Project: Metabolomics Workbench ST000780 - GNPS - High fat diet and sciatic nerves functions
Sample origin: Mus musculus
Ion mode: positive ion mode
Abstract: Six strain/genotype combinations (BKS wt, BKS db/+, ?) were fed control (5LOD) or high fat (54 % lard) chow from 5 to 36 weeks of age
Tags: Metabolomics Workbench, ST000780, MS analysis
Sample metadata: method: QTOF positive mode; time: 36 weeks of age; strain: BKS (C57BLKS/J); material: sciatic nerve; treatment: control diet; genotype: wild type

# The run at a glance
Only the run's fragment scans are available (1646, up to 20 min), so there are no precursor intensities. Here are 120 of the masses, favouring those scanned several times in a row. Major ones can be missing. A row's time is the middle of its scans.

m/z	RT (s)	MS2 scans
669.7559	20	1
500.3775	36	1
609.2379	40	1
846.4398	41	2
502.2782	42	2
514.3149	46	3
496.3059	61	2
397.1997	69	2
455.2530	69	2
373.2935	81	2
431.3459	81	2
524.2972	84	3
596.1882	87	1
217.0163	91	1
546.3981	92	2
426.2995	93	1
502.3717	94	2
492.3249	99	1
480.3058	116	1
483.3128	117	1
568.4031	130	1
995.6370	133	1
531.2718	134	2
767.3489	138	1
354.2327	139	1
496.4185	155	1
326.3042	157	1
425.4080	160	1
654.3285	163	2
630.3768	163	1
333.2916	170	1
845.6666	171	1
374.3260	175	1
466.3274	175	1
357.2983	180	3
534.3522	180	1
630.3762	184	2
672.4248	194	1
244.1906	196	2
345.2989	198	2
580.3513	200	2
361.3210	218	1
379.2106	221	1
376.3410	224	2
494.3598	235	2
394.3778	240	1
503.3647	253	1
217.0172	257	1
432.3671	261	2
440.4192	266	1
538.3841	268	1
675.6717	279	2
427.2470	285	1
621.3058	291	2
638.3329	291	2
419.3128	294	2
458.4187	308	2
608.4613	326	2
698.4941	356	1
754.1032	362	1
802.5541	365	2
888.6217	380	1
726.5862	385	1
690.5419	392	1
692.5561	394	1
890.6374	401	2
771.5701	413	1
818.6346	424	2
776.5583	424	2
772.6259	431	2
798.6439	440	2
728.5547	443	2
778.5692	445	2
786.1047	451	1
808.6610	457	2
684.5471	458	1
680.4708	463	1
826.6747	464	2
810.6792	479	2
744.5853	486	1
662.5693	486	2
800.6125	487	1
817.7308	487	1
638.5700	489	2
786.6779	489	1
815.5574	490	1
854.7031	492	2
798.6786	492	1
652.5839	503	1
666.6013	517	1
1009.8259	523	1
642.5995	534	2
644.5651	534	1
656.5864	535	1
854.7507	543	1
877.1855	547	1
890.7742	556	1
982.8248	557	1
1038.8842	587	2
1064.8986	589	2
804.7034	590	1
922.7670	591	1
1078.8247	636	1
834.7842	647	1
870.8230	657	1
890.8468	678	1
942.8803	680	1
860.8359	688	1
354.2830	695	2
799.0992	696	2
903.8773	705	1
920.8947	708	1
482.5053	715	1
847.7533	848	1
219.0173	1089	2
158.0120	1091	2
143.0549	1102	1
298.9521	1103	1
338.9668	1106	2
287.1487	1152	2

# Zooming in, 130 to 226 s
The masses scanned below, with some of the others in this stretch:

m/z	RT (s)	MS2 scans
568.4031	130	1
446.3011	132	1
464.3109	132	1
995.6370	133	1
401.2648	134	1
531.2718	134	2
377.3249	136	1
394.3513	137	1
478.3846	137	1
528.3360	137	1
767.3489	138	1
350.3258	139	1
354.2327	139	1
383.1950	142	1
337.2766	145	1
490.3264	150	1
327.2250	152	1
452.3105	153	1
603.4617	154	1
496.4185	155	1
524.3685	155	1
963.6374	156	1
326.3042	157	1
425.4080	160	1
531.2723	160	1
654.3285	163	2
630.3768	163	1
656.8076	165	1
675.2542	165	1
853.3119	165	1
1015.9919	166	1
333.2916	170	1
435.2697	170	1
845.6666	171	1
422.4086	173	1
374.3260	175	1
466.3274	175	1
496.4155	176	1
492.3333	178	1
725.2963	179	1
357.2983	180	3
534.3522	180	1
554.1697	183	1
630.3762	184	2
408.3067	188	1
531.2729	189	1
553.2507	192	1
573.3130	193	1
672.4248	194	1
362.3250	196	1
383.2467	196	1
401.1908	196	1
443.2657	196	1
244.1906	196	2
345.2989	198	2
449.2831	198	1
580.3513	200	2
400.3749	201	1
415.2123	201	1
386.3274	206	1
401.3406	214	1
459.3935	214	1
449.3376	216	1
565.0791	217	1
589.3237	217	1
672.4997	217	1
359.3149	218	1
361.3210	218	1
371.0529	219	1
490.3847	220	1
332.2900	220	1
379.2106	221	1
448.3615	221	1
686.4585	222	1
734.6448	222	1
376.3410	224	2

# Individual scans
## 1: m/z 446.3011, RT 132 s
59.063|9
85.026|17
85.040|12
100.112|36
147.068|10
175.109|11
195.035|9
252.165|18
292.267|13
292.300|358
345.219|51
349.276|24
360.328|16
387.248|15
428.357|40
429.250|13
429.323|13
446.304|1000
Tentatively the lipid LPE O-18:2 (C23H46NO6P, [M+H-H2O]+). This ion alone may not settle the call.
Fragment ions: m/z 446.304 C23H45NO5P+ (precursor); m/z 345.219 C18H34O4P+ (C5H11NO lost); m/z 292.300 C20H38N+ (C3H7O5P lost); m/z 100.112 C6H14N+

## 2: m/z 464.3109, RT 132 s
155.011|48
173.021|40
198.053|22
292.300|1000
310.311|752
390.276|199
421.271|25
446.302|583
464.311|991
Comes out with scan 1, and together they fit one molecule, C23H46NO6P, as [M+H-H2O]+ there and [M+H]+ here. The ion is then C23H47NO6P+.
Fragment ions: m/z 464.311 C23H47NO6P+ (precursor); m/z 446.302 C23H45NO5P+ (H2O lost); m/z 390.276 C20H41NO4P+ (C3H6O2 lost); m/z 310.311 C20H40NO+ (C3H7O5P lost); m/z 292.300 C20H38N+ (C3H9O6P lost); m/z 173.021 C3H10O6P+; m/z 155.011 C3H8O5P+

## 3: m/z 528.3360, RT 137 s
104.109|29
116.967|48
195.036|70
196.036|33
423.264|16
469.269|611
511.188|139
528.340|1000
C26H52NNaO6P+; most likely C26H52NO6P as [M+Na]+. No structure assigned. Class: Glycerophospholipids.
Fragment ions: m/z 528.340 C26H52NNaO6P+ (precursor); m/z 469.269 C23H43NaO6P+ (C3H9N lost)

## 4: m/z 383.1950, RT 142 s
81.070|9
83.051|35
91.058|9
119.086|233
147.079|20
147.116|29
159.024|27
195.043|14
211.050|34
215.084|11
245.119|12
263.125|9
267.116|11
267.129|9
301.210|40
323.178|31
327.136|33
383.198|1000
Losses from the precursor: C4H8 to 327.136, C2H4O2 to 323.178. Fragments with one fitting formula: 119.086 C9H11+.

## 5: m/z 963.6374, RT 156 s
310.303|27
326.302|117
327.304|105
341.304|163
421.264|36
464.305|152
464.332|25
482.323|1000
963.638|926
Ion formula C46H97N2O14P2+; adduct and structure open. Class: Glycerophospholipids.
Fragment ions: m/z 963.638 C46H97N2O14P2+ (precursor); m/z 341.304 C21H41O3+; m/z 327.304 C24H39+

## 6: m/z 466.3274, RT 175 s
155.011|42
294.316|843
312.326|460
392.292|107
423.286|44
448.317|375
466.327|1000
Ion formula C23H49NO6P+; adduct and structure open. Class: Glycerophospholipids.
Fragment ions: m/z 466.327 C23H49NO6P+ (precursor); m/z 448.317 C23H47NO5P+ (H2O lost); m/z 423.286 C21H44O6P+ (C2H5N lost); m/z 392.292 C20H43NO4P+ (C3H6O2 lost); m/z 312.326 C20H42NO+ (C3H7O5P lost); m/z 294.316 C20H40N+ (C3H9O6P lost); m/z 155.011 C3H8O5P+

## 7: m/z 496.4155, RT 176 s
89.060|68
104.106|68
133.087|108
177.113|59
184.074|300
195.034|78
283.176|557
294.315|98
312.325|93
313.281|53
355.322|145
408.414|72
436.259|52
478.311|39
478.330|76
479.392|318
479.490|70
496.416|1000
Losses from the precursor: NH3 to 479.392. Fragments with one fitting formula: 104.106 C5H14NO+, 89.060 C4H9O2+.

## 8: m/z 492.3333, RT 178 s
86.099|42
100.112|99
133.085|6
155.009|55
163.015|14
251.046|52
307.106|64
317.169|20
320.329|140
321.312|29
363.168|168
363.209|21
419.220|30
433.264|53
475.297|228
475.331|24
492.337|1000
Losses from the precursor: C3H9N to 433.264. Fragments with one fitting formula: 100.112 C6H14N+.

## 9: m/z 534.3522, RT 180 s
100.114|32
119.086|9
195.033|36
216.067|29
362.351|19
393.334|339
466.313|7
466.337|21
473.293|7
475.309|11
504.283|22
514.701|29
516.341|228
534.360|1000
Level 3: LPE 22:2 | C27H52NO7P | [M+H]+.
Fragment ions: m/z 534.360 C27H53NO7P+ (precursor); m/z 516.341 C27H51NO6P+ (H2O lost); m/z 393.334 C25H45O3+ (C2H8NO4P lost); m/z 216.067 C12H10NO3+

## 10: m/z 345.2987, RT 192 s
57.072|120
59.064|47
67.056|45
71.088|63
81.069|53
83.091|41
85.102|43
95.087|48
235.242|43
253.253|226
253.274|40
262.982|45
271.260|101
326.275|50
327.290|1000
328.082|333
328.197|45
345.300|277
C20H41O4+; most likely C20H40O4 as [M+H]+. No structure assigned. A better scan would help confirm this.
Fragment ions: m/z 345.300 C20H41O4+ (precursor); m/z 327.290 C20H39O3+ (H2O lost); m/z 253.253 C17H33O+ (C3H8O3 lost); m/z 235.242 C17H31+; m/z 85.102 C6H13+; m/z 81.069 C6H9+

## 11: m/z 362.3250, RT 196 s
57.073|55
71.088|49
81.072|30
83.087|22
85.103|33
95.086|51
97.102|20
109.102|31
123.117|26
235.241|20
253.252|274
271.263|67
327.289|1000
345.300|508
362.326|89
Comes out with scan 10, and together they fit one molecule, C20H40O4, as [M+H]+ there and [M+NH4]+ here. Likely the lipid MG 17:0 (C20H40O4, [M+NH4]+).
Fragment ions: m/z 362.326 C20H44NO4+ (precursor); m/z 345.300 C20H41O4+ (NH3 lost); m/z 327.289 C20H39O3+ (H2O + NH3 lost); m/z 271.263 C17H35O2+ (C3H9NO2 lost); m/z 253.252 C17H33O+; m/z 95.086 C7H11+

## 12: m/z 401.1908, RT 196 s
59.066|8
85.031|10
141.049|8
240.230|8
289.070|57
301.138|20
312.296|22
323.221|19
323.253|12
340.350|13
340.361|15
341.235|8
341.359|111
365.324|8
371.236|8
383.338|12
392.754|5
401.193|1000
Ion formula C21H30NaO6+; adduct and structure open. A better scan would help confirm this.

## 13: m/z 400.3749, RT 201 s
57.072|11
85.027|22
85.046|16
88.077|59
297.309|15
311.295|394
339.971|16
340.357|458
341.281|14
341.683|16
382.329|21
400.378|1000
Ion formula C24H50NO3+; adduct and structure open.
Fragment ions: m/z 400.378 C24H50NO3+ (precursor); m/z 340.357 C22H46NO+ (C2H4O2 lost); m/z 311.295 C20H39O2+ (C4H11NO lost); m/z 85.027 C4H5O2+

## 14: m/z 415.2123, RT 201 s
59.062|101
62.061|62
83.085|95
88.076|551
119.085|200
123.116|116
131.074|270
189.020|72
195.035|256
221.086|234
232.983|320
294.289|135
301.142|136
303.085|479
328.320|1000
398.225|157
Fragments with one fitting formula: 119.085 C9H11+, 88.076 C4H10NO+, 83.085 C6H11+, 59.062 C2H7N2+.

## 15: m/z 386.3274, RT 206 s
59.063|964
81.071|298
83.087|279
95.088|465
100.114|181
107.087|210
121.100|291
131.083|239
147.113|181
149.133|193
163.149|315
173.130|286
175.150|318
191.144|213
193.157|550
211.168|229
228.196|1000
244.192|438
Fragments with one fitting formula: 163.149 C12H19+, 149.133 C11H17+, 107.087 C8H11+, 81.071 C6H9+.

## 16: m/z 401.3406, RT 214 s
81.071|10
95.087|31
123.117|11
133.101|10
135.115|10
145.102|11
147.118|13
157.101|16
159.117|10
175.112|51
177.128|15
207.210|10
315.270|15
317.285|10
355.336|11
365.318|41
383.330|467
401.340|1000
Ion formula C27H45O2+; adduct and structure open. Class: Steroids and steroid derivatives.
Fragment ions: m/z 401.340 C27H45O2+ (precursor); m/z 383.330 C27H43O+ (H2O lost); m/z 365.318 C27H41+ (2 H2O lost); m/z 175.112 C12H15O+

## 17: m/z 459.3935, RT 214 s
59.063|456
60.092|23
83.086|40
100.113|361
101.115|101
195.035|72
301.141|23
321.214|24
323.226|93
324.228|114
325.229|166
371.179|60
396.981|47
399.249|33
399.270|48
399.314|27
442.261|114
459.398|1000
Fragments with one fitting formula: 100.113 C6H14N+, 83.086 C6H11+.

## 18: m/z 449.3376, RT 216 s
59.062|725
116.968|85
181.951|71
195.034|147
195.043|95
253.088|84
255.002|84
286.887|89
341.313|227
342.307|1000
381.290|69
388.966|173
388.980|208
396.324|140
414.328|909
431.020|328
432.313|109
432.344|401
Losses from the precursor: NH3 to 432.313.

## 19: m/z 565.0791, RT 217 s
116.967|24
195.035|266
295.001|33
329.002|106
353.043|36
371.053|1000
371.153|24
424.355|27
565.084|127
Tentative formulas, best first: C16H27N2O16P2+ 0.18.

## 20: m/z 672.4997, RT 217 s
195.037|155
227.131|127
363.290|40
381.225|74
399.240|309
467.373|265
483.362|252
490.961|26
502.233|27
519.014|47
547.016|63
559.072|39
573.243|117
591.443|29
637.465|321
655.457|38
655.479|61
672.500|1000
Ion formula C37H70NO9+; adduct and structure open. Class: Glycerolipids.
Fragment ions: m/z 672.500 C37H70NO9+ (precursor); m/z 655.479 C37H67O9+ (NH3 lost); m/z 637.465 C37H65O8+ (H2O + NH3 lost); m/z 591.443 C32H63O9+ (C5H7N lost); m/z 467.373 C28H51O5+; m/z 399.240 C21H35O7+; m/z 363.290 C23H39O3+

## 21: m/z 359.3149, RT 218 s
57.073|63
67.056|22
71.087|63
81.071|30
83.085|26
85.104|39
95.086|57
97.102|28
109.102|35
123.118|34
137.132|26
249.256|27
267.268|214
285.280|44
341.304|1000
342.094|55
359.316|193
C21H42O4, [M+H]+: MG 18:0 or an isomer (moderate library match). Branching and the place of the chain on the backbone are not determined. Compound class: monoacylglycerol.
Fragment ions: m/z 359.316 C21H43O4+ (precursor); m/z 341.304 C21H41O3+ (H2O lost); m/z 285.280 C18H37O2+ (C3H6O2 lost); m/z 267.268 C18H35O+ (C3H8O3 lost); m/z 137.132 C10H17+; m/z 109.102 C8H13+; m/z 97.102 C7H13+; m/z 95.086 C7H11+; m/z 83.085 C6H11+; m/z 71.087 C5H11+

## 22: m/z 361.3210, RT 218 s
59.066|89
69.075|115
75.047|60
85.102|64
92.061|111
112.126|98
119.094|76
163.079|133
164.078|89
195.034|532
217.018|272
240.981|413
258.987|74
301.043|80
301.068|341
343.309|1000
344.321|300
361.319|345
Best ion formula, uncertain: C21H43O4+. The selected precursor is its M+2 isotope peak.

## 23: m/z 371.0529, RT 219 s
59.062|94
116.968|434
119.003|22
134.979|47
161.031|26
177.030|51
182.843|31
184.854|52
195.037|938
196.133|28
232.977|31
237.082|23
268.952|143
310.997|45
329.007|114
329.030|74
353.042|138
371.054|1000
Likely metal adduct ion.

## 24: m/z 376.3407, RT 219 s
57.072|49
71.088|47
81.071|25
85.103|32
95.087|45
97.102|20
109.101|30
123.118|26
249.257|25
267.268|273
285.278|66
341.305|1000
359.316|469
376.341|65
Ion formula C21H46NO4+; adduct and structure open. Class: Glycerolipids.
Fragment ions: m/z 376.341 C21H46NO4+ (precursor); m/z 359.316 C21H43O4+ (NH3 lost); m/z 341.305 C21H41O3+ (H2O + NH3 lost); m/z 285.278 C18H37O2+ (C3H9NO2 lost); m/z 267.268 C18H35O+; m/z 95.087 C7H11+

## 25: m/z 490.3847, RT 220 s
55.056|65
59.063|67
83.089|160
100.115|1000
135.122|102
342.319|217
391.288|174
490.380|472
Ion formula C30H52NO4+; adduct and structure open. A better scan would help confirm this.

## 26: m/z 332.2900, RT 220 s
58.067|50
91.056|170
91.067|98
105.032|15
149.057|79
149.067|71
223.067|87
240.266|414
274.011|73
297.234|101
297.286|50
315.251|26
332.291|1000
Ion formula C20H39NNaO+; adduct and structure open. This ion alone may not settle the call.

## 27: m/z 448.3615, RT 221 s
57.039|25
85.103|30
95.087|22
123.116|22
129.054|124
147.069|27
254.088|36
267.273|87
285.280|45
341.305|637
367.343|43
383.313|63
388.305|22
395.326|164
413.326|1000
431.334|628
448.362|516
Best ion formula, uncertain: C24H50NO6+.
Fragment ions: m/z 448.362 C24H50NO6+ (precursor); m/z 431.334 C24H47O6+ (NH3 lost); m/z 413.326 C24H45O5+ (H2O + NH3 lost); m/z 383.313 C23H43O4+; m/z 341.305 C21H41O3+ (C3H9NO3 lost); m/z 285.280 C18H37O2+ (C6H13NO4 lost); m/z 129.054 C6H9O3+

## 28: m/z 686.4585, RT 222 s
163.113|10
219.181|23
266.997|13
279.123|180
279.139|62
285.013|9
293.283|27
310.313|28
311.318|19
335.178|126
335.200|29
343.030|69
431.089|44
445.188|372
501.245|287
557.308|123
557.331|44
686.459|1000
C40H64NO8+; most likely C40H60O8 as [M+NH4]+. No structure assigned.
Chance of each structure for C40H60O8 [M+NH4]+: CC(C)(C)c1cc(CCC(=O)OCC2(COC(=O)CCc3cc(C(C)(C)C)c(O)c(C(C)(C)C)c3)COCOC2)cc(C(C)(C)C)c1O (in silico): 0.17; none of these: 0.83
Fragment ions: m/z 686.459 C40H64NO8+ (precursor); m/z 557.308 C32H45O8+ (C8H19N lost); m/z 501.245 C28H37O8+ (C12H27N lost); m/z 445.188 C24H29O8+; m/z 335.200 C23H27O2+; m/z 335.178 C26H23+; m/z 293.283 C20H37O+; m/z 279.139 C19H19O2+; m/z 279.123 C15H19O5+

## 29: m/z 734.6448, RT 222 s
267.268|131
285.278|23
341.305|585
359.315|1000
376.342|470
Appears at about the same time as scan 21, and the two masses fit one molecule, C21H42O4, as [M+H]+ there and [2M+NH4]+ here. Tentatively the lipid MG 18:0 (C21H42O4, [2M+NH4]+). This ion alone may not settle the call.
Fragment ions: m/z 376.342 C21H46NO4+; m/z 359.315 C21H43O4+; m/z 341.305 C21H41O3+; m/z 267.268 C18H35O+

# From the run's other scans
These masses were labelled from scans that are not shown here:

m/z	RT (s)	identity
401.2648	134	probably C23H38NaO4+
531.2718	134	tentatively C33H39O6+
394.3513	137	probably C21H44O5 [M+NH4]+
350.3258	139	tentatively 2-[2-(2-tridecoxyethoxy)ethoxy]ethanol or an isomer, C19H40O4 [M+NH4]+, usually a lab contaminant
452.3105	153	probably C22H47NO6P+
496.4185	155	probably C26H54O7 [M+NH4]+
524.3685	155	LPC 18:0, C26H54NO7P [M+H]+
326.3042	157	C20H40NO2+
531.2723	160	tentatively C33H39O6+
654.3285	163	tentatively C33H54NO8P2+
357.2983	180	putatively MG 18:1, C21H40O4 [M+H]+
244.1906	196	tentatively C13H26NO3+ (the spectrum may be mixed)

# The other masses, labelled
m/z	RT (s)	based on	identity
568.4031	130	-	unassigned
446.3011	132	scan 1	tentatively LPE O-18:2, C23H46NO6P [M+H-H2O]+
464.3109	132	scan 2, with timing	probably [M+H]+ of the molecule that gives 446.3011 (tentatively LPE O-18:2)
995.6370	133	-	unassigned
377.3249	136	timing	probably [M+H]+ of the molecule that gives 394.3513 (C21H44O5)
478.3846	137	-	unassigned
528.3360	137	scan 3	probably C26H52NO6P [M+Na]+
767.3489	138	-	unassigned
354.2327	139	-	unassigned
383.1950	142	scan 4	unassigned
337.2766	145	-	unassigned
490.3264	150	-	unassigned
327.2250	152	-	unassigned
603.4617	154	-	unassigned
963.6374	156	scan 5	C46H97N2O14P2+
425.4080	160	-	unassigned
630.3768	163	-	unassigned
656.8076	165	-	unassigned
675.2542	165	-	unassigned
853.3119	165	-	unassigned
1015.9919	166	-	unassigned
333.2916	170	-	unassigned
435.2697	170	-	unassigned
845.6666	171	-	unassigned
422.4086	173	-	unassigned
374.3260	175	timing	probably [M+NH4]+ of the molecule that gives 357.2983 (putatively MG 18:1)
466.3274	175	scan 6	C23H49NO6P+
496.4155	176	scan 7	unassigned
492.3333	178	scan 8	unassigned
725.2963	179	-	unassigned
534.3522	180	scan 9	LPE 22:2, C27H52NO7P [M+H]+
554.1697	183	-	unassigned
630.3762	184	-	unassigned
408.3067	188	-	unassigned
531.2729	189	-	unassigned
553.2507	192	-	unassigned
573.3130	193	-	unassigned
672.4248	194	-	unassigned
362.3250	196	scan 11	likely MG 17:0, C20H40O4 [M+NH4]+
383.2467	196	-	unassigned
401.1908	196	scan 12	probably C21H30NaO6+
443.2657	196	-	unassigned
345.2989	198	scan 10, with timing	probably [M+H]+ of the molecule that gives 362.3250 (likely MG 17:0)
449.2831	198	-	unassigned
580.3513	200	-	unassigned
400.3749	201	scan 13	C24H50NO3+
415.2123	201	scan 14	unassigned
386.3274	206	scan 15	unassigned
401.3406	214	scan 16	C27H45O2+
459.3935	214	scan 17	unassigned
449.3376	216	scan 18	unassigned
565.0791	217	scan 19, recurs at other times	unassigned (perhaps background, or a peak's tail)
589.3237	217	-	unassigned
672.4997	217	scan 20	C37H70NO9+
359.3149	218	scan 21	tentatively MG 18:0 or an isomer, C21H42O4 [M+H]+
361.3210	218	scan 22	perhaps an isotope peak of C21H43O4+
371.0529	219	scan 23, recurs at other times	probably a metal adduct ion (perhaps background, or a peak's tail)
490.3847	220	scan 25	probably C30H52NO4+
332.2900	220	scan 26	probably C20H39NNaO+
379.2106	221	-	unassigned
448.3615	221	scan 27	tentatively C24H50NO6+
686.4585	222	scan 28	probably C40H60O8 [M+NH4]+
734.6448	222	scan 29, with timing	probably [2M+NH4]+ of the molecule that gives 359.3149 (tentatively MG 18:0 or an isomer)
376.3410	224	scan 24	C21H46NO4+

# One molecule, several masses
- At 132 s, 2 masses probably come from one molecule, tentatively LPE O-18:2 (C23H46NO6P): 446.3011 [M+H-H2O]+ and 464.3109 [M+H]+.
- At 137 s, 2 masses probably come from one molecule, C21H44O5: 394.3513 [M+NH4]+ and 377.3249 [M+H]+.
- At 180 s, 2 masses probably come from one molecule, putatively MG 18:1 (C21H40O4): 357.2983 [M+H]+ and 374.3260 [M+NH4]+.
- At 196 s, 2 masses probably come from one molecule, likely MG 17:0 (C20H40O4): 362.3250 [M+NH4]+ and 345.2989 [M+H]+.
- At 218 s, 2 masses probably come from one molecule, tentatively MG 18:0 or an isomer (C21H42O4): 359.3149 [M+H]+ and 734.6448 [2M+NH4]+.